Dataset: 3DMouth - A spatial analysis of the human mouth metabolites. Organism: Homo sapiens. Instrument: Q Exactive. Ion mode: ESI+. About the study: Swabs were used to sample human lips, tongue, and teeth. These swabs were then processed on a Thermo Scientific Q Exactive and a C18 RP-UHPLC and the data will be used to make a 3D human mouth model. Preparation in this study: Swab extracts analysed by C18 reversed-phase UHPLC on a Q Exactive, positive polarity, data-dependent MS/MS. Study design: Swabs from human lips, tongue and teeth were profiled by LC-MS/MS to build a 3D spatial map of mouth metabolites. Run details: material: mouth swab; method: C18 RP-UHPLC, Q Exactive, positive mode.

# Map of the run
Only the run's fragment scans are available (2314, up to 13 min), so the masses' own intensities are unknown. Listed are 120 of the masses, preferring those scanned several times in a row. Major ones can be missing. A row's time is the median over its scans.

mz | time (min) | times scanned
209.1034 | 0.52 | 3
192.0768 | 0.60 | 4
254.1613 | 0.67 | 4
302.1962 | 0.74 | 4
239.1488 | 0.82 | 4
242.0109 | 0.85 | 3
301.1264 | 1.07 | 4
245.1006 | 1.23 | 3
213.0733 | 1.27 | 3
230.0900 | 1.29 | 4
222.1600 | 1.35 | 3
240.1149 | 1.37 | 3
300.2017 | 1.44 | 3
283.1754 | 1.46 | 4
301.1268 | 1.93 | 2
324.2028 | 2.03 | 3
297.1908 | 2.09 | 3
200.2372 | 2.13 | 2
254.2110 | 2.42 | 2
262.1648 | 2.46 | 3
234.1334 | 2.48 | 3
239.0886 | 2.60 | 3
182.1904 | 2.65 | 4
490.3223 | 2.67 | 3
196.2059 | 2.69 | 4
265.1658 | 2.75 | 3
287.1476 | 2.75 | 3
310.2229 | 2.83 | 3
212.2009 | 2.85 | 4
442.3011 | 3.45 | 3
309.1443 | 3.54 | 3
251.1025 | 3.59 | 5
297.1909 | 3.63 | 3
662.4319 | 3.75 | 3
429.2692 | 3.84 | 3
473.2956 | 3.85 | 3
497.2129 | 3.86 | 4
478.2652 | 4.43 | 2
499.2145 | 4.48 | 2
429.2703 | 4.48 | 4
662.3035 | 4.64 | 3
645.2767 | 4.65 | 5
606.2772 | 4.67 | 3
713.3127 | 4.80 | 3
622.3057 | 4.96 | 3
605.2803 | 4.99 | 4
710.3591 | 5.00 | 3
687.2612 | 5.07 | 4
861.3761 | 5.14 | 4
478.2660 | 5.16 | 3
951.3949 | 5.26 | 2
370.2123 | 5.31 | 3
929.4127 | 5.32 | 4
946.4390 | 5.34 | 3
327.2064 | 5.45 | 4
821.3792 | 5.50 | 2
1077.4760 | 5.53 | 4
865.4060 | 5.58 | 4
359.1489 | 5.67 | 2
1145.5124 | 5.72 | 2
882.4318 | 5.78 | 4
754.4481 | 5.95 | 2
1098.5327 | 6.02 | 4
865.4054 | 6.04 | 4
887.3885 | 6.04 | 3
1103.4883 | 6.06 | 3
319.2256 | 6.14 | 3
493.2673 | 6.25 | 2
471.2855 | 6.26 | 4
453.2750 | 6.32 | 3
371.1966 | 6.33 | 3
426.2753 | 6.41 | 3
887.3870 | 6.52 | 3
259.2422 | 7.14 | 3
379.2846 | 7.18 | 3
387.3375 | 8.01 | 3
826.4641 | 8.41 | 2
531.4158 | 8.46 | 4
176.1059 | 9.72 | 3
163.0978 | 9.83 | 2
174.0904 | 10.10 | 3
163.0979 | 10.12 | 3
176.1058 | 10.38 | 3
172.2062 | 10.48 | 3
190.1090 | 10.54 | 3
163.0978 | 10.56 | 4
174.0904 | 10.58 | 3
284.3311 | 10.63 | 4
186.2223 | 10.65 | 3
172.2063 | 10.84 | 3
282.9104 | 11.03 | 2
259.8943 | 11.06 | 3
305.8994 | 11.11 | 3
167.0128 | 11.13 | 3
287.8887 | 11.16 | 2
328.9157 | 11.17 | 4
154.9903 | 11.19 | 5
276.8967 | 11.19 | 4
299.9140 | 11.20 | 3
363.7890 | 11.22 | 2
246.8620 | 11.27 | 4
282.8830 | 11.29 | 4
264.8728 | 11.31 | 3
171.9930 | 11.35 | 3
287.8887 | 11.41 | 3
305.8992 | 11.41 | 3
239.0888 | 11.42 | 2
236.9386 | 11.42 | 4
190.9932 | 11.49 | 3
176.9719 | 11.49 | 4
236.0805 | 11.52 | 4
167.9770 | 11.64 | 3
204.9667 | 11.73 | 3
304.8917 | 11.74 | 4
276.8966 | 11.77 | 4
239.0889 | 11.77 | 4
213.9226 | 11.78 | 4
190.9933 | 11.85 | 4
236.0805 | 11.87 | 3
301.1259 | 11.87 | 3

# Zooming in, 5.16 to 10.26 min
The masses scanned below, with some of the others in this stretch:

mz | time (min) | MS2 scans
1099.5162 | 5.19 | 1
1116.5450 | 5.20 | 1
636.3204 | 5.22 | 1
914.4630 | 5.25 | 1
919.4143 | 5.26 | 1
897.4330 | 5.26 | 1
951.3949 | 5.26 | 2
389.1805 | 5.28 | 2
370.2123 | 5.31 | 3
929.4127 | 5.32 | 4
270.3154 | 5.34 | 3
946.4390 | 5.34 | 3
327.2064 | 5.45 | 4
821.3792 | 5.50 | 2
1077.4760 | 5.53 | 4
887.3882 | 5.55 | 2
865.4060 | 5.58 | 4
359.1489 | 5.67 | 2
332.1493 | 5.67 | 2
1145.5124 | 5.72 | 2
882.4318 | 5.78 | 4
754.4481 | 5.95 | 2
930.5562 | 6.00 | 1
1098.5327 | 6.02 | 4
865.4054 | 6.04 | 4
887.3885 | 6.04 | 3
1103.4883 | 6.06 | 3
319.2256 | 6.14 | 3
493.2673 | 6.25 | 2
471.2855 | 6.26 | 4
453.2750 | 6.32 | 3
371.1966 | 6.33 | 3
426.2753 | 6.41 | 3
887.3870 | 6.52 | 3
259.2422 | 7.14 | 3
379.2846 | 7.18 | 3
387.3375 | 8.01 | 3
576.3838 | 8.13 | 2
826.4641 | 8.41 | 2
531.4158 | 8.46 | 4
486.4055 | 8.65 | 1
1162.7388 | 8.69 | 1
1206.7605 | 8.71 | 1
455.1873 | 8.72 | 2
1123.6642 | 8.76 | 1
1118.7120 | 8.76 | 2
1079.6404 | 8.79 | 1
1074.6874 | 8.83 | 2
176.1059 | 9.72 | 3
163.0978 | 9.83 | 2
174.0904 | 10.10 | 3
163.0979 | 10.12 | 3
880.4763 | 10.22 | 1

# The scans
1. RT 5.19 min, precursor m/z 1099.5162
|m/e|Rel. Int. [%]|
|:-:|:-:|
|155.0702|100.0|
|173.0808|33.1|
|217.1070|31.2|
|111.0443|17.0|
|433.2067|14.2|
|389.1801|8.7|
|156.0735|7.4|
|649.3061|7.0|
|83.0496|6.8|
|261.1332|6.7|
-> Tentative composition C50H83O26+. (p = 0.51).
Peaks: 83.0496 C5H7O+ | 111.0443 C6H7O2+ | 173.0808 C8H13O4+ | 217.1070 C10H17O5+ | 261.1332 C12H21O6+ | 649.3061 C30H49O15+

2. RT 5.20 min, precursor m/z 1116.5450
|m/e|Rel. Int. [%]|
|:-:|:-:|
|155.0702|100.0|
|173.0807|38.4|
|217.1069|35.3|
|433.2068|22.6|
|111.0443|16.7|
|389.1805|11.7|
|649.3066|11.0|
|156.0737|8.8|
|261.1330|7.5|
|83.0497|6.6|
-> Tentative composition C50H86NO26+. (p = 0.67).
Peaks: 83.0497 C5H7O+ | 111.0443 C6H7O2+ | 173.0807 C8H13O4+ | 217.1069 C10H17O5+ | 261.1330 C12H21O6+ | 649.3066 C30H49O15+

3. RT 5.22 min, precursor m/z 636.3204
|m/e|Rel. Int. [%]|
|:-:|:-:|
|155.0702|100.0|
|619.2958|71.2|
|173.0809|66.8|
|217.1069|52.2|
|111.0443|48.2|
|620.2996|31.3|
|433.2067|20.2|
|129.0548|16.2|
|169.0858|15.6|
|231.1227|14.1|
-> Tentative composition C29H50NO14+. (p = 0.74).
Peaks: 111.0443 C6H7O2+ | 129.0548 C6H9O3+ | 169.0858 C9H13O3+ | 173.0809 C8H13O4+ | 217.1069 C10H17O5+ | 231.1227 C11H19O5+ | 433.2067 C20H33O10+ | 619.2958 C29H47O14+

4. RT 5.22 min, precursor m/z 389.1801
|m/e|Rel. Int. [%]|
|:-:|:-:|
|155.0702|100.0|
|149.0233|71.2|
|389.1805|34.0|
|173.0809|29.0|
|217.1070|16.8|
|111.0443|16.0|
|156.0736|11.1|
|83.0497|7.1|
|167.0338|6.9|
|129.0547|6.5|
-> [M+H]+ of C18H28O9; best candidate, uncertain: 1,4,7,14,17-pentaoxacyclotricosane-8,13,18,23-tetrone, O=C1CCCCC(=O)OCCOC(=O)CCCCC(=O)OCCOCCO1. (p = 0.65).
Chance of each structure for C18H28O9 [M+H]+: 0.65 1,4,7,14,17-pentaoxacyclotricosane-8,13,18,23-tetrone, O=C1CCCCC(=O)OCCOC(=O)CCCCC(=O)OCCOCCO1 | 0.35 other
Peaks: 83.0497 C5H7O+ | 111.0443 C6H7O2+ | 129.0547 C6H9O3+ | 149.0233 C8H5O3+ | 167.0338 C8H7O4+ | 173.0809 C8H13O4+ | 217.1070 C10H17O5+ | 389.1805 precursor

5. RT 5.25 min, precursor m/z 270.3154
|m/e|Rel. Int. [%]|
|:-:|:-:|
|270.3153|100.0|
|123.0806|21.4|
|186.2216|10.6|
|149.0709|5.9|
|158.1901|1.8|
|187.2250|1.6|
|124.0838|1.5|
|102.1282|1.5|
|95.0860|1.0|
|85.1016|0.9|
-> The ion is C18H40N+.

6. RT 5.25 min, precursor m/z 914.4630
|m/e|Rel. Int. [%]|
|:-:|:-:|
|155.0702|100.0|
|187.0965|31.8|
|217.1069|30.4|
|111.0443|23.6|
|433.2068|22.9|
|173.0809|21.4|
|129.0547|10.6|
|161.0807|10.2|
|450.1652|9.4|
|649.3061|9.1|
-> C41H72NO21+; most likely C41H68O21 as [M+NH4]+. No structure assigned. (p = 0.90).
Peaks: 111.0443 C6H7O2+ | 129.0547 C6H9O3+ | 161.0807 C7H13O4+ | 173.0809 C8H13O4+ | 187.0965 C9H15O4+ | 217.1069 C10H17O5+ | 450.1652 C18H28NO12+ | 649.3061 C30H49O15+

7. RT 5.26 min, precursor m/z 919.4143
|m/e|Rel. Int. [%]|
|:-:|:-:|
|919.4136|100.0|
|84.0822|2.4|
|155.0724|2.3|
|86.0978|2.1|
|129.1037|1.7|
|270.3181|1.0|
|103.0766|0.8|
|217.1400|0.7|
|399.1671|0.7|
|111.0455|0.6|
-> Appears at about the same time as scan 6, and together they fit one molecule, C41H68O21, as [M+NH4]+ there and [M+Na]+ here. Going by this scan only: Fragments with one fitting formula: 86.0978 C5H12N+, 84.0822 C5H10N+. Often a marker: 86.0978 (leucine or isoleucine immonium), 84.0822 (lysine or pipecolate immonium); isomers are possible. No confident formula. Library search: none.

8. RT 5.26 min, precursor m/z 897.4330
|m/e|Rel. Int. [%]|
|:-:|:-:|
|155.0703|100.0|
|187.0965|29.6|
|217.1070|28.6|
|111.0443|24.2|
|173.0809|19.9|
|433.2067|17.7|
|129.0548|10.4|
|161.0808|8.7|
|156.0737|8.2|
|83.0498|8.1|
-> Elutes with scan 6, and the two masses fit one molecule, C41H68O21, as [M+NH4]+ there and [M+H]+ here. That would make the ion C41H69O21+.
Peaks: 83.0498 C5H7O+ | 111.0443 C6H7O2+ | 129.0548 C6H9O3+ | 161.0808 C7H13O4+ | 173.0809 C8H13O4+ | 187.0965 C9H15O4+ | 217.1070 C10H17O5+

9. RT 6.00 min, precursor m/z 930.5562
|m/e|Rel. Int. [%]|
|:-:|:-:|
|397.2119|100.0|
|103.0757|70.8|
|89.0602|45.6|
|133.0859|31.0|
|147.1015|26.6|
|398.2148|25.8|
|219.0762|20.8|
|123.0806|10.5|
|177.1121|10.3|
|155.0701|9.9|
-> Fragments with one fitting formula: 89.0602 C4H9O2+. Often a marker: 89.0602 (polyethylene glycol unit); isomers are possible. No confident formula. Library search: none.

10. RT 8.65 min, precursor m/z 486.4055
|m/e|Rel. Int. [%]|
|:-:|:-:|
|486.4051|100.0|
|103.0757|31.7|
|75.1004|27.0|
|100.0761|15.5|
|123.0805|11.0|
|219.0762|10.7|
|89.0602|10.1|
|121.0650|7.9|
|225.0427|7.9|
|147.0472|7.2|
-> Fragments with one fitting formula: 89.0602 C4H9O2+. Often a marker: 89.0602 (polyethylene glycol unit); isomers are possible. No confident formula. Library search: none.

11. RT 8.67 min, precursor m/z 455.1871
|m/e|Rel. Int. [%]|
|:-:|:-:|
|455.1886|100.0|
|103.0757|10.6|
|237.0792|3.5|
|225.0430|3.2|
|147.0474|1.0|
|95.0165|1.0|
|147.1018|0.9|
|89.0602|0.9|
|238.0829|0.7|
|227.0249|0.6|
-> [M+Na]+ of C20H32O10; best candidate, uncertain: 1,4,7,14,17,20-hexaoxacyclohexacosane-8,13,21,26-tetrone, O=C1CCCCC(=O)OCCOCCOC(=O)CCCCC(=O)OCCOCCO1. (p = 0.61). Likely class: Carboxylic acids and derivatives. Another ion of the same compound would help confirm this.
Peaks: 89.0602 C4H9O2+ | 103.0757 C5H11O2+ | 147.1018 C7H15O3+ | 237.0792 C12H13O5+ | 455.1886 precursor

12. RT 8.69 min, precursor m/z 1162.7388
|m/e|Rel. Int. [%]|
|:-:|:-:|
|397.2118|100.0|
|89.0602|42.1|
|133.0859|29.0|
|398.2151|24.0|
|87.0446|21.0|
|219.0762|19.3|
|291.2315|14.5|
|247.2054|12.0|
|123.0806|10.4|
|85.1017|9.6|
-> Fragments with one fitting formula: 89.0602 C4H9O2+, 87.0446 C4H7O2+, 85.1017 C6H13+. Often a marker: 89.0602 (polyethylene glycol unit); isomers are possible. No confident formula. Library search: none.

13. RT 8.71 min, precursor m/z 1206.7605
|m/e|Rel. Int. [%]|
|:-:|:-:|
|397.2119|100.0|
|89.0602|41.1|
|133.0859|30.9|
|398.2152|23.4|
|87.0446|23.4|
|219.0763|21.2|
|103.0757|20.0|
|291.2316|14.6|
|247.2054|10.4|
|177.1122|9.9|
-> Fragments with one fitting formula: 89.0602 C4H9O2+, 87.0446 C4H7O2+. Often a marker: 89.0602 (polyethylene glycol unit); isomers are possible. No confident formula. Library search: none.

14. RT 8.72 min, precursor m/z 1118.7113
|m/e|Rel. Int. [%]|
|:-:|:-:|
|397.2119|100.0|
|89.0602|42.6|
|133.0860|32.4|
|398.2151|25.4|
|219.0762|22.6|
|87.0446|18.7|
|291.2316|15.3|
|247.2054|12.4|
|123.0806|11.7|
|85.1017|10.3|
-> Fragments with one fitting formula: 89.0602 C4H9O2+, 87.0446 C4H7O2+, 85.1017 C6H13+. Often a marker: 89.0602 (polyethylene glycol unit); isomers are possible. No confident formula. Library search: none.

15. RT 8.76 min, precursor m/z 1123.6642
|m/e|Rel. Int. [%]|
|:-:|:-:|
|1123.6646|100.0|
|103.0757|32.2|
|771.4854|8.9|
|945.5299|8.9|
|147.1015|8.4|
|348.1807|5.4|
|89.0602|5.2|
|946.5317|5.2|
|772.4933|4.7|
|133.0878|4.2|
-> Fragments with one fitting formula: 89.0602 C4H9O2+. Often a marker: 89.0602 (polyethylene glycol unit); isomers are possible. No confident formula. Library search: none.

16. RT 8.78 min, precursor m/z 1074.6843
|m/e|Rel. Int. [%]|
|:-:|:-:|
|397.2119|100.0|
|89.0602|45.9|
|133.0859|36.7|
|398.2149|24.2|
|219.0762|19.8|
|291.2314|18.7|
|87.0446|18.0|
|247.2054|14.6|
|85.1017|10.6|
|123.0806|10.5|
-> Fragments with one fitting formula: 89.0602 C4H9O2+, 87.0446 C4H7O2+, 85.1017 C6H13+. Often a marker: 89.0602 (polyethylene glycol unit); isomers are possible. No confident formula. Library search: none.

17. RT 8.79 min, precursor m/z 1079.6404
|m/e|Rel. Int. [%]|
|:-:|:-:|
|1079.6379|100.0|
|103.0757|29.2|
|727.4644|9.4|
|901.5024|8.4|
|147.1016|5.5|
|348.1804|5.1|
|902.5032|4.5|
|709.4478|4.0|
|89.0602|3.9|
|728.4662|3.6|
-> Fragments with one fitting formula: 89.0602 C4H9O2+. No confident formula. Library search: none.

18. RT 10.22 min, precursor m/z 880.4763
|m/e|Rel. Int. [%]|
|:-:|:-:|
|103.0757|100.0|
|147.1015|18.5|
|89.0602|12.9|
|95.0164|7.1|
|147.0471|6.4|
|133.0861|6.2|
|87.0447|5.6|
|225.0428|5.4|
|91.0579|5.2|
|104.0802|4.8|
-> Fragments with one fitting formula: 89.0602 C4H9O2+, 87.0447 C4H7O2+. No confident formula. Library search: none.

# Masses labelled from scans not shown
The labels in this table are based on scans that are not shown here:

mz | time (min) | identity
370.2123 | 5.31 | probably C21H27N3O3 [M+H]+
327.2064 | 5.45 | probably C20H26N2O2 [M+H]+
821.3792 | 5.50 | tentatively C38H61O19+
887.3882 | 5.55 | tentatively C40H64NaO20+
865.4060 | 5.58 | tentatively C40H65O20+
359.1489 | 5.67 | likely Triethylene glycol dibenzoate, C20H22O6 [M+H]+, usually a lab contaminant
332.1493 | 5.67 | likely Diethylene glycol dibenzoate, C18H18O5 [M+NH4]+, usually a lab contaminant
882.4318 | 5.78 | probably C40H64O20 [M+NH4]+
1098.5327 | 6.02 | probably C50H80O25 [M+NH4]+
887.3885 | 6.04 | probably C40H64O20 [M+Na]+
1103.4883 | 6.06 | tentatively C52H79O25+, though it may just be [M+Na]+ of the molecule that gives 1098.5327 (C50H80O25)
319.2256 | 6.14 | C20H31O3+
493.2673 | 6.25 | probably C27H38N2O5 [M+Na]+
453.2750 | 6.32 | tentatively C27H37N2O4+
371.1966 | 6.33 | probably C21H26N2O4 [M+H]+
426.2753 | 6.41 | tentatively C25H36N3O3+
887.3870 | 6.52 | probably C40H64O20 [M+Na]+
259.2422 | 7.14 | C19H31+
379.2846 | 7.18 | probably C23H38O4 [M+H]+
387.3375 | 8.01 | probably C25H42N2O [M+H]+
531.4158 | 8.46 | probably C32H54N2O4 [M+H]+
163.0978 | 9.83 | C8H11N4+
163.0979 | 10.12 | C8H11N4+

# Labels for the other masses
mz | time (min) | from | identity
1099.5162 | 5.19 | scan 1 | tentatively C50H83O26+
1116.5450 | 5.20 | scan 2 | tentatively C50H86NO26+
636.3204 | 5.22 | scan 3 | tentatively C29H50NO14+
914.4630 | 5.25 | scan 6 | probably C41H68O21 [M+NH4]+
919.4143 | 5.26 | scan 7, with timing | probably [M+Na]+ of the molecule that gives 914.4630 (C41H68O21)
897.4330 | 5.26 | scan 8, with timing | probably [M+H]+ of the molecule that gives 914.4630 (C41H68O21)
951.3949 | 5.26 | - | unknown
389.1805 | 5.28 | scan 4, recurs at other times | tentatively 1,4,7,14,17-pentaoxacyclotricosane-8,13,18,23-tetrone, C18H28O9 [M+H]+, usually a lab contaminant (perhaps background, or a peak's tail)
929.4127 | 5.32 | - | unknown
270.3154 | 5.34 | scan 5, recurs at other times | probably C18H40N+ (perhaps background, or a peak's tail)
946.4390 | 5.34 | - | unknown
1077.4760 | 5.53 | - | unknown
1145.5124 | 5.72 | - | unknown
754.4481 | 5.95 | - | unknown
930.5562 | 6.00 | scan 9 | unknown
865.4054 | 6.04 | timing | probably [M+H]+ of the molecule that gives 887.3885 (C40H64O20)
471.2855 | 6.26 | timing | probably [M+H]+ of the molecule that gives 493.2673 (C27H38N2O5)
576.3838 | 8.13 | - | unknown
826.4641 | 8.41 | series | likely an ethoxylated polymer, in a series with steps of C2H4O
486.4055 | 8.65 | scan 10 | unknown
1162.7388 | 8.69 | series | likely an ethoxylated polymer, in a series with steps of C2H4O
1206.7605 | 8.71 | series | likely an ethoxylated polymer, in a series with steps of C2H4O
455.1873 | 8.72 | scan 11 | tentatively 1,4,7,14,17,20-hexaoxacyclohexacosane-8,13,21,26-tetrone, C20H32O10 [M+Na]+, usually a lab contaminant
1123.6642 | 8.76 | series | likely an ethoxylated polymer, in a series with steps of C2H4O
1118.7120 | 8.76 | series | likely an ethoxylated polymer, in a series with steps of C2H4O
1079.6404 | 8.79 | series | likely an ethoxylated polymer, in a series with steps of C2H4O
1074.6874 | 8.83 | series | likely an ethoxylated polymer, in a series with steps of C2H4O
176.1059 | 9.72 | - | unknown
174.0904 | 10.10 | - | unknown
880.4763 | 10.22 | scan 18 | unknown

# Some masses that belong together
- At 5.25 min, 3 masses probably come from one molecule, C41H68O21: 914.4630 [M+NH4]+, 897.4330 [M+H]+ and 919.4143 [M+Na]+.
- At 6.04 min, 2 masses probably come from one molecule, C40H64O20: 887.3885 [M+Na]+ and 865.4054 [M+H]+.
- At 6.25 min, 2 masses probably come from one molecule, C27H38N2O5: 493.2673 [M+Na]+ and 471.2855 [M+H]+.